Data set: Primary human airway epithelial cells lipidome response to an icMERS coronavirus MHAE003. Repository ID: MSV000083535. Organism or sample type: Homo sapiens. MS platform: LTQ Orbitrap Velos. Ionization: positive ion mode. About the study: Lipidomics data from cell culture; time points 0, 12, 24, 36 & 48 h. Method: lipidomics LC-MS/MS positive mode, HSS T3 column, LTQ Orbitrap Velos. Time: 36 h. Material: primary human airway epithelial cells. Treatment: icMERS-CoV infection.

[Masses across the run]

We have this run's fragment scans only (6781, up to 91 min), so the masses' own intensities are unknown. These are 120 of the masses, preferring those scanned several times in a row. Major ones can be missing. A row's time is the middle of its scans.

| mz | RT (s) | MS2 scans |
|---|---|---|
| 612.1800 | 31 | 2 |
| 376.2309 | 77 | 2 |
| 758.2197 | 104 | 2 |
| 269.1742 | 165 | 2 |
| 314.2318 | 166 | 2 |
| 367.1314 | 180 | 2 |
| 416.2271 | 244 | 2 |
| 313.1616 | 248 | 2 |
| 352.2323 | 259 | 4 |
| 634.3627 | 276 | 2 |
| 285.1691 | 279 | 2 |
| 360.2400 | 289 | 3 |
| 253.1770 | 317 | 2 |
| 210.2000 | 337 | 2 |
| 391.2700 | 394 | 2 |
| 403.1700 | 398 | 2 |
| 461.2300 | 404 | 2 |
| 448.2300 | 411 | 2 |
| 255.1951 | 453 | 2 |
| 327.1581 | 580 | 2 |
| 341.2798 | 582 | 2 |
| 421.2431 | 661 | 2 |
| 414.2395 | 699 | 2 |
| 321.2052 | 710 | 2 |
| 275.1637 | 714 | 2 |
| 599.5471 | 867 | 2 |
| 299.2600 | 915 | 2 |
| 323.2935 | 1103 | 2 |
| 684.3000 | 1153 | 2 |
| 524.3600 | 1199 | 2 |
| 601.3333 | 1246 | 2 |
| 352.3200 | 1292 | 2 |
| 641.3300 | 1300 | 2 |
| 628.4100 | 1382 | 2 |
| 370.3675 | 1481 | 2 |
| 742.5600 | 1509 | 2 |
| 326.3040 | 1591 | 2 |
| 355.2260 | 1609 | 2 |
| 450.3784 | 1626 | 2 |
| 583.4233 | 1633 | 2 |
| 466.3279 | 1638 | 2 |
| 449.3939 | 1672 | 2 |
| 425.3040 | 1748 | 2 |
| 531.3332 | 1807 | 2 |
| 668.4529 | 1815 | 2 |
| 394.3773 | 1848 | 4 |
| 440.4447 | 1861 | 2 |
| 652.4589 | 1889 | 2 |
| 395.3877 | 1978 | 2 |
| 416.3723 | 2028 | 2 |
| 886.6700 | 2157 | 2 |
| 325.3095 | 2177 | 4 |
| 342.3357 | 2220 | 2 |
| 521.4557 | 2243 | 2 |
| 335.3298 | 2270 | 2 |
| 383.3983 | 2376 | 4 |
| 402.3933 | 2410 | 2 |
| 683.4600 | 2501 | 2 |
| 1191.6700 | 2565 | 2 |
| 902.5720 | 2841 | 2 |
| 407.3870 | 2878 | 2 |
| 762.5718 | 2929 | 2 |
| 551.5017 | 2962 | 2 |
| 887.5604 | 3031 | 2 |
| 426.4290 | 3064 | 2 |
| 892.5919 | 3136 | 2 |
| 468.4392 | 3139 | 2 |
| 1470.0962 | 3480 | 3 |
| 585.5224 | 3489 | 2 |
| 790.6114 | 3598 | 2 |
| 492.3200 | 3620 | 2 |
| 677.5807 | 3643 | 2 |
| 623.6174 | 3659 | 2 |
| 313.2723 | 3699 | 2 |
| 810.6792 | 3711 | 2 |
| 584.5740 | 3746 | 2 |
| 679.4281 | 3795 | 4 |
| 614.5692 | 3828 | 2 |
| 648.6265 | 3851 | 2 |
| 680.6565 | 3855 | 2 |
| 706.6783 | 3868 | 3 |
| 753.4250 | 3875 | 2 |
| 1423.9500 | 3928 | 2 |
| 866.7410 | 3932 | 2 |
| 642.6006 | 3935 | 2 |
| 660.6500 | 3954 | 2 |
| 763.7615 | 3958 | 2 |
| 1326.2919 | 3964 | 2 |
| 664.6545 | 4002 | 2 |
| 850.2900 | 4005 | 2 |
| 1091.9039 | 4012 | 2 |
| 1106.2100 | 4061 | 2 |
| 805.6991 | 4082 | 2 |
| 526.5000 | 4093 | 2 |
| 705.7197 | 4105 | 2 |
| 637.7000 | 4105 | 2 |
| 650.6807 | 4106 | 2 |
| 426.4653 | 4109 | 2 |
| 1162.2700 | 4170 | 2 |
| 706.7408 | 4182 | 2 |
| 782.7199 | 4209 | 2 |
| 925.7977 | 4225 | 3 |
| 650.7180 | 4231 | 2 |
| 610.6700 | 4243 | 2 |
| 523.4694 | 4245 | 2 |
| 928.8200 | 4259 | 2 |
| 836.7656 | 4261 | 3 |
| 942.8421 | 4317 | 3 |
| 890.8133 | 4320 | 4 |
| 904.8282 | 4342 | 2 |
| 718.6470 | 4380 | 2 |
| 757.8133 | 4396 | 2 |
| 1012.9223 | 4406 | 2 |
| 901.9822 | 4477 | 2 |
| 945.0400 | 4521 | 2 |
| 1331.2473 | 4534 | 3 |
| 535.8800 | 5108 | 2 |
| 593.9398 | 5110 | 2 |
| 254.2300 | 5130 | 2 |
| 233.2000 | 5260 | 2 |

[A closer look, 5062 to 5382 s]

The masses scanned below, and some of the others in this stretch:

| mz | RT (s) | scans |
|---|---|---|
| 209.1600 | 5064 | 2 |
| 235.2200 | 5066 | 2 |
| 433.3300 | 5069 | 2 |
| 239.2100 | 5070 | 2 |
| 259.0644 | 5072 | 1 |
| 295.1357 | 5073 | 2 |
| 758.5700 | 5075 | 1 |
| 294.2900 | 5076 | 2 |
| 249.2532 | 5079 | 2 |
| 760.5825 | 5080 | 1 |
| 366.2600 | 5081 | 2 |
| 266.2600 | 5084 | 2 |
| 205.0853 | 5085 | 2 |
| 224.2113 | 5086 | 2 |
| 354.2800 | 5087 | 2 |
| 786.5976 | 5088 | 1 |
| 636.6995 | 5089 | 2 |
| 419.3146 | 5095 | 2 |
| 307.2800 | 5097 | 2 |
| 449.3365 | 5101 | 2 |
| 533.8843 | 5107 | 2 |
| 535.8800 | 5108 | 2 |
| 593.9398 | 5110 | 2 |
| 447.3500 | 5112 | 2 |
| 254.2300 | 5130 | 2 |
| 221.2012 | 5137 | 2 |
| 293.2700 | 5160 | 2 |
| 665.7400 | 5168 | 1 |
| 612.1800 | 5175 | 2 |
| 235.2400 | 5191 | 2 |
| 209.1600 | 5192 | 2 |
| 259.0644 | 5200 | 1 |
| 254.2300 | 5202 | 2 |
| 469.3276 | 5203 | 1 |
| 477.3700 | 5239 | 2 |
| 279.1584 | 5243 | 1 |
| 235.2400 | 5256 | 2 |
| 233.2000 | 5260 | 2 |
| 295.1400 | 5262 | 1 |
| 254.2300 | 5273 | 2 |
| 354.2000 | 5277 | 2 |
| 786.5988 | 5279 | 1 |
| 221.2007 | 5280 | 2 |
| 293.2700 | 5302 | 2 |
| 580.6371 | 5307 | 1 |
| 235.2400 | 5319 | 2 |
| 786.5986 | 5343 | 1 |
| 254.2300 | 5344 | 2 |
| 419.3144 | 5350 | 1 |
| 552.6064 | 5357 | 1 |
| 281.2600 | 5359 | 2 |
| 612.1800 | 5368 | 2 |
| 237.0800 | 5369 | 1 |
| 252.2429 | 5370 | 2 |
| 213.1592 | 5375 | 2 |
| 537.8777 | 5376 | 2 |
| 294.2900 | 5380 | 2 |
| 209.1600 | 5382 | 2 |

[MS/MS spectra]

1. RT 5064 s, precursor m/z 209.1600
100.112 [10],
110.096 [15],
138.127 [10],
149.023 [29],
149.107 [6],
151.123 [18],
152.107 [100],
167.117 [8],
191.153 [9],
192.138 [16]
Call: No confident formula. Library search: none.

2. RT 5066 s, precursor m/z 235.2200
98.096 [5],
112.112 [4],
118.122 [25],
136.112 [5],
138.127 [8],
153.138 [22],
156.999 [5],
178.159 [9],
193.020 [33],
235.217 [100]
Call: No confident formula. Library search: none.

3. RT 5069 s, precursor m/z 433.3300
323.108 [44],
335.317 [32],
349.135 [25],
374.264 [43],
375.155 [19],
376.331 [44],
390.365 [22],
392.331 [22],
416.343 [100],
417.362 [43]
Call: Ion formula probably C27H45O4+. Some main peaks are unassigned, so the spectrum may be mixed.

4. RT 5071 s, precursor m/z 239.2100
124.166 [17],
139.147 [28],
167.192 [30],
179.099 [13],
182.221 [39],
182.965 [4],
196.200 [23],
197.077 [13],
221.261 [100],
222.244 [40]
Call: Composition C14H27N2O+; not identified further. This scan alone may not settle the call. Some main peaks are unassigned, so the spectrum may be mixed.

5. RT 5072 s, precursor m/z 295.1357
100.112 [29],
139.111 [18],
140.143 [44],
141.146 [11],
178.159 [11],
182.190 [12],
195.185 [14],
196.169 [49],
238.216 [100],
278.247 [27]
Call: Fragments with one fitting formula: 100.112 C6H14N+. No confident formula. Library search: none.

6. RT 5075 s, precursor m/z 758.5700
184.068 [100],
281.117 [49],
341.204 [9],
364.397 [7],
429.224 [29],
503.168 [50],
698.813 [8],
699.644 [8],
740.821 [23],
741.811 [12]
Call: Ion formula probably C42H81NO8P+. Some main peaks are unassigned, so the spectrum may be mixed.

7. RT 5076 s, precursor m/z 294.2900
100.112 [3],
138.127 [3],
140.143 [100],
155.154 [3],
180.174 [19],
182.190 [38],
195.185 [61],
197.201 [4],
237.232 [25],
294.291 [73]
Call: C18H36N3+; most likely C18H35N3 as [M+H]+. No structure assigned. Estimated probability 0.87.
Assigned peaks: 294.291 precursor; 237.232 C15H29N2+; 197.201 C12H25N2+; 195.185 C12H23N2+; 182.190 C12H24N+; 180.174 C12H22N+; 140.143 C9H18N+

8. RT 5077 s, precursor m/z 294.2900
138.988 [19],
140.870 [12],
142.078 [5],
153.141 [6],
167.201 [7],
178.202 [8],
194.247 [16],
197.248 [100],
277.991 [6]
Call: Composition C18H36N3+; not identified further. This scan alone may not settle the call. Some main peaks are unassigned, so the spectrum may be mixed.

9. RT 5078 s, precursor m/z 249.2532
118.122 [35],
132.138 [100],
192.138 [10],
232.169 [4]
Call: Fragments with one fitting formula: 132.138 C7H18NO+, 118.122 C6H16NO+. No confident formula. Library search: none.

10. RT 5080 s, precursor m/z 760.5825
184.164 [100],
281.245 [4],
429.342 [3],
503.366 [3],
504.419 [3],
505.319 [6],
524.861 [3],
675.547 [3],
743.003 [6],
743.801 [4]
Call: Ion formula probably C42H83NO8P+. Some main peaks are unassigned, so the spectrum may be mixed.

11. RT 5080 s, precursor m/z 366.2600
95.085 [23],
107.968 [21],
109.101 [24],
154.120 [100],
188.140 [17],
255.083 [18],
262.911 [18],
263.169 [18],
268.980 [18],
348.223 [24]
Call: Fragments with one fitting formula: 109.101 C8H13+, 95.085 C7H11+. No confident formula. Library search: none.

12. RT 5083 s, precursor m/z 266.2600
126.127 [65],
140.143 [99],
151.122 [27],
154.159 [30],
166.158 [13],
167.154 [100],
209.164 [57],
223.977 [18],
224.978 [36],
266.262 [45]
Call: Fragments with one fitting formula: 167.154 C10H19N2+, 166.158 C11H20N+, 154.159 C10H20N+, 151.122 C9H15N2+, 140.143 C9H18N+, 126.127 C8H16N+. No confident formula. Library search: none.

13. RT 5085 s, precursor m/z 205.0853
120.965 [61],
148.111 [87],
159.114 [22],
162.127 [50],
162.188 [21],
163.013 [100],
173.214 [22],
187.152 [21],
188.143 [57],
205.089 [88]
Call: No confident formula. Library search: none.

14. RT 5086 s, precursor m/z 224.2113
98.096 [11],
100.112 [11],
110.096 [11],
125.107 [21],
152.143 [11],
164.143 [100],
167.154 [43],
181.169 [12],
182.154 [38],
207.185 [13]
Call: C13H26N3+; most likely C13H25N3 as [M+H]+. No structure assigned. Estimated probability 0.87.
Assigned peaks: 207.185 C13H23N2+; 181.169 C11H21N2+; 167.154 C10H19N2+; 164.143 C11H18N+; 152.143 C10H18N+; 125.107 C7H13N2+; 110.096 C7H12N+; 100.112 C6H14N+; 98.096 C6H12N+
Chance of each structure for C13H25N3 [M+H]+: CC(C)C1N2CC3(C)CN1CC(C)(C2)C3N, p=0.11; other, p=0.89

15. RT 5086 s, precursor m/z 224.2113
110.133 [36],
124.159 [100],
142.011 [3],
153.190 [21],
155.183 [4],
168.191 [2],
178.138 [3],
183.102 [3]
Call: Composition C13H26N3+; not identified further. This scan alone may not settle the call. Some main peaks are unassigned, so the spectrum may be mixed.

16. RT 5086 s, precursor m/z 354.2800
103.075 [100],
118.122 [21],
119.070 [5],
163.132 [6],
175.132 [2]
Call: Fragments with one fitting formula: 163.132 C8H19O3+, 119.070 C5H11O3+, 118.122 C6H16NO+. No confident formula. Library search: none.

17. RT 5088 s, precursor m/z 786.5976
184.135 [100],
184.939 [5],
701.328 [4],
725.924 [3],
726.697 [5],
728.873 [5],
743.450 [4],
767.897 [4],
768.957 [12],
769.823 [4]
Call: Ion formula probably C44H85NO8P+.

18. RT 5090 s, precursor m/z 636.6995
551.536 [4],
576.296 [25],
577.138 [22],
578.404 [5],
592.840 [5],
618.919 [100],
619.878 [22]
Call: Ion formula probably C43H90NO+.

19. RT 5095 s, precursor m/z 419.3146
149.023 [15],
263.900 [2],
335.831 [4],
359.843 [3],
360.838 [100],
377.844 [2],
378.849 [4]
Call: C26H43O4+; most likely C26H42O4 as [M+H]+. No structure assigned. Some main peaks are unassigned, so the spectrum may be mixed.

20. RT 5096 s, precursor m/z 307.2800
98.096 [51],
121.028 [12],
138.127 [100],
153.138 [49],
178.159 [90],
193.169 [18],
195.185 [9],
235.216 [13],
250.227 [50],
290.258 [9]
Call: Fragments with one fitting formula: 98.096 C6H12N+. No confident formula. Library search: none.

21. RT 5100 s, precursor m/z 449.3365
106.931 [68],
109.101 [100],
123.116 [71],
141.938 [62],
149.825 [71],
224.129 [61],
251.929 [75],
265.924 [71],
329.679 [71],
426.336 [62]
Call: Ion formula probably C26H45N2O4+. This scan alone may not settle the call.

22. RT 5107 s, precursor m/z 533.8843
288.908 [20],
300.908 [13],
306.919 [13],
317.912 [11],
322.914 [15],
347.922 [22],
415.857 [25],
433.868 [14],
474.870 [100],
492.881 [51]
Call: Reads as inorganic or metal-containing ion. Estimated probability 0.80.

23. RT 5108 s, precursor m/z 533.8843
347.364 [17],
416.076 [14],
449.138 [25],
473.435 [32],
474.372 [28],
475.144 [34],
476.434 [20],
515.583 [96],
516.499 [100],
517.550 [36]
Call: Reads as inorganic or metal-containing ion. This scan alone may not settle the call. Estimated probability 0.78.

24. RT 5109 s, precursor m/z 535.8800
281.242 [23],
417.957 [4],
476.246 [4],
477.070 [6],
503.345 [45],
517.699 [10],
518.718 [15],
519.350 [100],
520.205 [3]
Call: Reads as siloxane background ion. This scan alone may not settle the call. Estimated probability 0.93.

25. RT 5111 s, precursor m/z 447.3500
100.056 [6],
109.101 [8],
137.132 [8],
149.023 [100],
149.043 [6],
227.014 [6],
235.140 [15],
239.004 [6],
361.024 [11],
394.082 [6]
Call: Fragments with one fitting formula: 137.132 C10H17+, 109.101 C8H13+. No confident formula. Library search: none.

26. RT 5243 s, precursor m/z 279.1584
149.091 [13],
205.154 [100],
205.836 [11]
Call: Ion formula probably C16H23O4+. Some main peaks are unassigned, so the spectrum may be mixed.

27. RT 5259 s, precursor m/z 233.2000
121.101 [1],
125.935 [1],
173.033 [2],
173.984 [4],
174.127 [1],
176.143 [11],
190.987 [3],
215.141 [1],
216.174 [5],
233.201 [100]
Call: Losses from the precursor: NH3 to 216.174. Fragments with one fitting formula: 174.127 C12H16N+, 121.101 C9H13+. No confident formula. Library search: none.

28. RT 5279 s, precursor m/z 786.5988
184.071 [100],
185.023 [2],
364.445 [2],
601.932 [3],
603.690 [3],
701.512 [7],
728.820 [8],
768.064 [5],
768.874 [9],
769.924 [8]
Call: Fragments are those of a phosphatidylcholine. Mass fits PC 36:2, C44H84NO8P, as [M+H]+.
Assigned peaks: 701.512 C39H74O8P+

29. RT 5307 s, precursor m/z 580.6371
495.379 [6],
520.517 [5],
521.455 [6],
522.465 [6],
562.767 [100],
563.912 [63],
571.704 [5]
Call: Ion formula probably C39H82NO+.

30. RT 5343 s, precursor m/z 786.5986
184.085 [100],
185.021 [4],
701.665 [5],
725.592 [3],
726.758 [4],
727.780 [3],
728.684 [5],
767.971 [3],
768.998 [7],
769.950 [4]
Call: Ion formula probably C44H85NO8P+. Estimated probability 0.58.

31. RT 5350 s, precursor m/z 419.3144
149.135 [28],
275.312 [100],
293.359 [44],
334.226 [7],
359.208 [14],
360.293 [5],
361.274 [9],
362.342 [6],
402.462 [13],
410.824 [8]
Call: Ion formula probably C26H43O4+. Some main peaks are unassigned, so the spectrum may be mixed.

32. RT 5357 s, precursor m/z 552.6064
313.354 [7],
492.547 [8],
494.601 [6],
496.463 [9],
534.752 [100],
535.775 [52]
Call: Ion formula probably C37H78NO+.

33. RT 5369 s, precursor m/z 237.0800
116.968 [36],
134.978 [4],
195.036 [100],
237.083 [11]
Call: Reads as inorganic or metal-containing ion. Estimated probability 0.93.

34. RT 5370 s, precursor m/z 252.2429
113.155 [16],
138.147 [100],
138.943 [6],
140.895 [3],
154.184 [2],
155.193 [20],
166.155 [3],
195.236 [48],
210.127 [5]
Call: Composition C15H30N3+; not identified further. This scan alone may not settle the call. Some main peaks are unassigned, so the spectrum may be mixed.

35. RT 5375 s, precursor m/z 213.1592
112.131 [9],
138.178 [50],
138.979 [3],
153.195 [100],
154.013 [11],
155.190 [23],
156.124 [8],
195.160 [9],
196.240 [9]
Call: Ion formula probably C11H21N2O2+. This scan alone may not settle the call. Some main peaks are unassigned, so the spectrum may be mixed.

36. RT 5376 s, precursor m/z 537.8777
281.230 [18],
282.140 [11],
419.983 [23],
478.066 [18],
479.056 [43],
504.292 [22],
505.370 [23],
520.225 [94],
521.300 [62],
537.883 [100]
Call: Reads as inorganic or metal-containing ion. This scan alone may not settle the call. Estimated probability 0.78.

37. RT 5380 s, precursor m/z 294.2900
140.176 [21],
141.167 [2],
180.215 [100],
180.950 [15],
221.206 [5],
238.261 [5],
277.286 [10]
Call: Composition C18H36N3+; not identified further. This scan alone may not settle the call. Some main peaks are unassigned, so the spectrum may be mixed.

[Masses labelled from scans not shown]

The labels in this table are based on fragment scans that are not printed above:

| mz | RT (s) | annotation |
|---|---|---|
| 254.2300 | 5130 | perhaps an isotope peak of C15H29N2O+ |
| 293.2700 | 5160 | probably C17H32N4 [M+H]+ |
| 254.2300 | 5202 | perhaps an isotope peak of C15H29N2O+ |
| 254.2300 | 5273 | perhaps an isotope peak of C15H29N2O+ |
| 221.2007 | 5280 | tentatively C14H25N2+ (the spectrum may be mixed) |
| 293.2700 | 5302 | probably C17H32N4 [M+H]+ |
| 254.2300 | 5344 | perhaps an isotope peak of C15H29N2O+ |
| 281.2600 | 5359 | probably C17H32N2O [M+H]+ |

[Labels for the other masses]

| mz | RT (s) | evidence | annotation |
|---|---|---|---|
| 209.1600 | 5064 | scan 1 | unassigned |
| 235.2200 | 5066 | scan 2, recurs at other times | unassigned (perhaps background, or a peak's tail) |
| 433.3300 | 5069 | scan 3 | tentatively C27H45O4+ (the spectrum may be mixed) |
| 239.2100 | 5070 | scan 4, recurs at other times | probably C14H27N2O+ (the spectrum may be mixed) (perhaps background, or a peak's tail) |
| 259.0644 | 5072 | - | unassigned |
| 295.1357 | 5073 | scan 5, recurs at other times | unassigned (perhaps background, or a peak's tail) |
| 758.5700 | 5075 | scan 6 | tentatively C42H81NO8P+ (the spectrum may be mixed) |
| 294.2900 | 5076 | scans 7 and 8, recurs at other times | probably C18H35N3 [M+H]+ (perhaps background, or a peak's tail) |
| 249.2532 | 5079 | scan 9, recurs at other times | unassigned (perhaps background, or a peak's tail) |
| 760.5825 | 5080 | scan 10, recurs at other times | tentatively C42H83NO8P+ (the spectrum may be mixed) (perhaps background, or a peak's tail) |
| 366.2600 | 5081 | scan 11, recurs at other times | unassigned (perhaps background, or a peak's tail) |
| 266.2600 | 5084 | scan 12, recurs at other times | unassigned (perhaps background, or a peak's tail) |
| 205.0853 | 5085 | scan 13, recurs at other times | unassigned (perhaps background, or a peak's tail) |
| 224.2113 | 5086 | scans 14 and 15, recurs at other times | probably C13H25N3 [M+H]+ (perhaps background, or a peak's tail) |
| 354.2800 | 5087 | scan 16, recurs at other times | unassigned (perhaps background, or a peak's tail) |
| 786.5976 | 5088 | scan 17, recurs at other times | tentatively C44H85NO8P+ (perhaps background, or a peak's tail) |
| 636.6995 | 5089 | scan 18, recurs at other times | tentatively C43H90NO+ (perhaps background, or a peak's tail) |
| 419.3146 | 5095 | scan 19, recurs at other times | probably C26H42O4 [M+H]+ (the spectrum may be mixed) (perhaps background, or a peak's tail) |
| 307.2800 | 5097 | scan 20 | unassigned |
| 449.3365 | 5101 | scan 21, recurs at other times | tentatively C26H45N2O4+ (perhaps background, or a peak's tail) |
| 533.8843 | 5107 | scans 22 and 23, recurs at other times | probably an inorganic or metal-containing ion (perhaps background, or a peak's tail) |
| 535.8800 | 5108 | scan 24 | probably a siloxane background ion |
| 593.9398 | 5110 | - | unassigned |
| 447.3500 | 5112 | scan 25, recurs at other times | unassigned (perhaps background, or a peak's tail) |
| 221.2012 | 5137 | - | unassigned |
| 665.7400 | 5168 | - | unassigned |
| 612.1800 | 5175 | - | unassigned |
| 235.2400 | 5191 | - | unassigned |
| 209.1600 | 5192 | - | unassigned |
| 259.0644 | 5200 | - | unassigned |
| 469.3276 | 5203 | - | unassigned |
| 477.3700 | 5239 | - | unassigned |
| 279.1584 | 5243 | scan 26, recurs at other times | tentatively C16H23O4+ (the spectrum may be mixed) (perhaps background, or a peak's tail) |
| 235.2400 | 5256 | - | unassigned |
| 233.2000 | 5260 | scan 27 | unassigned |
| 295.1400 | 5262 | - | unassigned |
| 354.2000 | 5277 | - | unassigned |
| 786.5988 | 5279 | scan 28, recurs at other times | PC 36:2, C44H84NO8P [M+H]+ (perhaps background, or a peak's tail) |
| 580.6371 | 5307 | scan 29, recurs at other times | tentatively C39H82NO+ (perhaps background, or a peak's tail) |
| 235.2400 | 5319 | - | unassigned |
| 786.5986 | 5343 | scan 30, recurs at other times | tentatively C44H85NO8P+ (perhaps background, or a peak's tail) |
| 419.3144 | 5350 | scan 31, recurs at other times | tentatively C26H43O4+ (the spectrum may be mixed) (perhaps background, or a peak's tail) |
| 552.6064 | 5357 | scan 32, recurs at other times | tentatively C37H78NO+ (perhaps background, or a peak's tail) |
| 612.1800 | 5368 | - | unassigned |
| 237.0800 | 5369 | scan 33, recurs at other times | probably an inorganic or metal-containing ion (perhaps background, or a peak's tail) |
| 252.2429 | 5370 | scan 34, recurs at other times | probably C15H30N3+ (the spectrum may be mixed) (perhaps background, or a peak's tail) |
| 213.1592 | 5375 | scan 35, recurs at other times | tentatively C11H21N2O2+ (the spectrum may be mixed) (perhaps background, or a peak's tail) |
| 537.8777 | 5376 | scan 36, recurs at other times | probably an inorganic or metal-containing ion (perhaps background, or a peak's tail) |
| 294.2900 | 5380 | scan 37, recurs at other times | probably C18H36N3+ (the spectrum may be mixed) (perhaps background, or a peak's tail) |
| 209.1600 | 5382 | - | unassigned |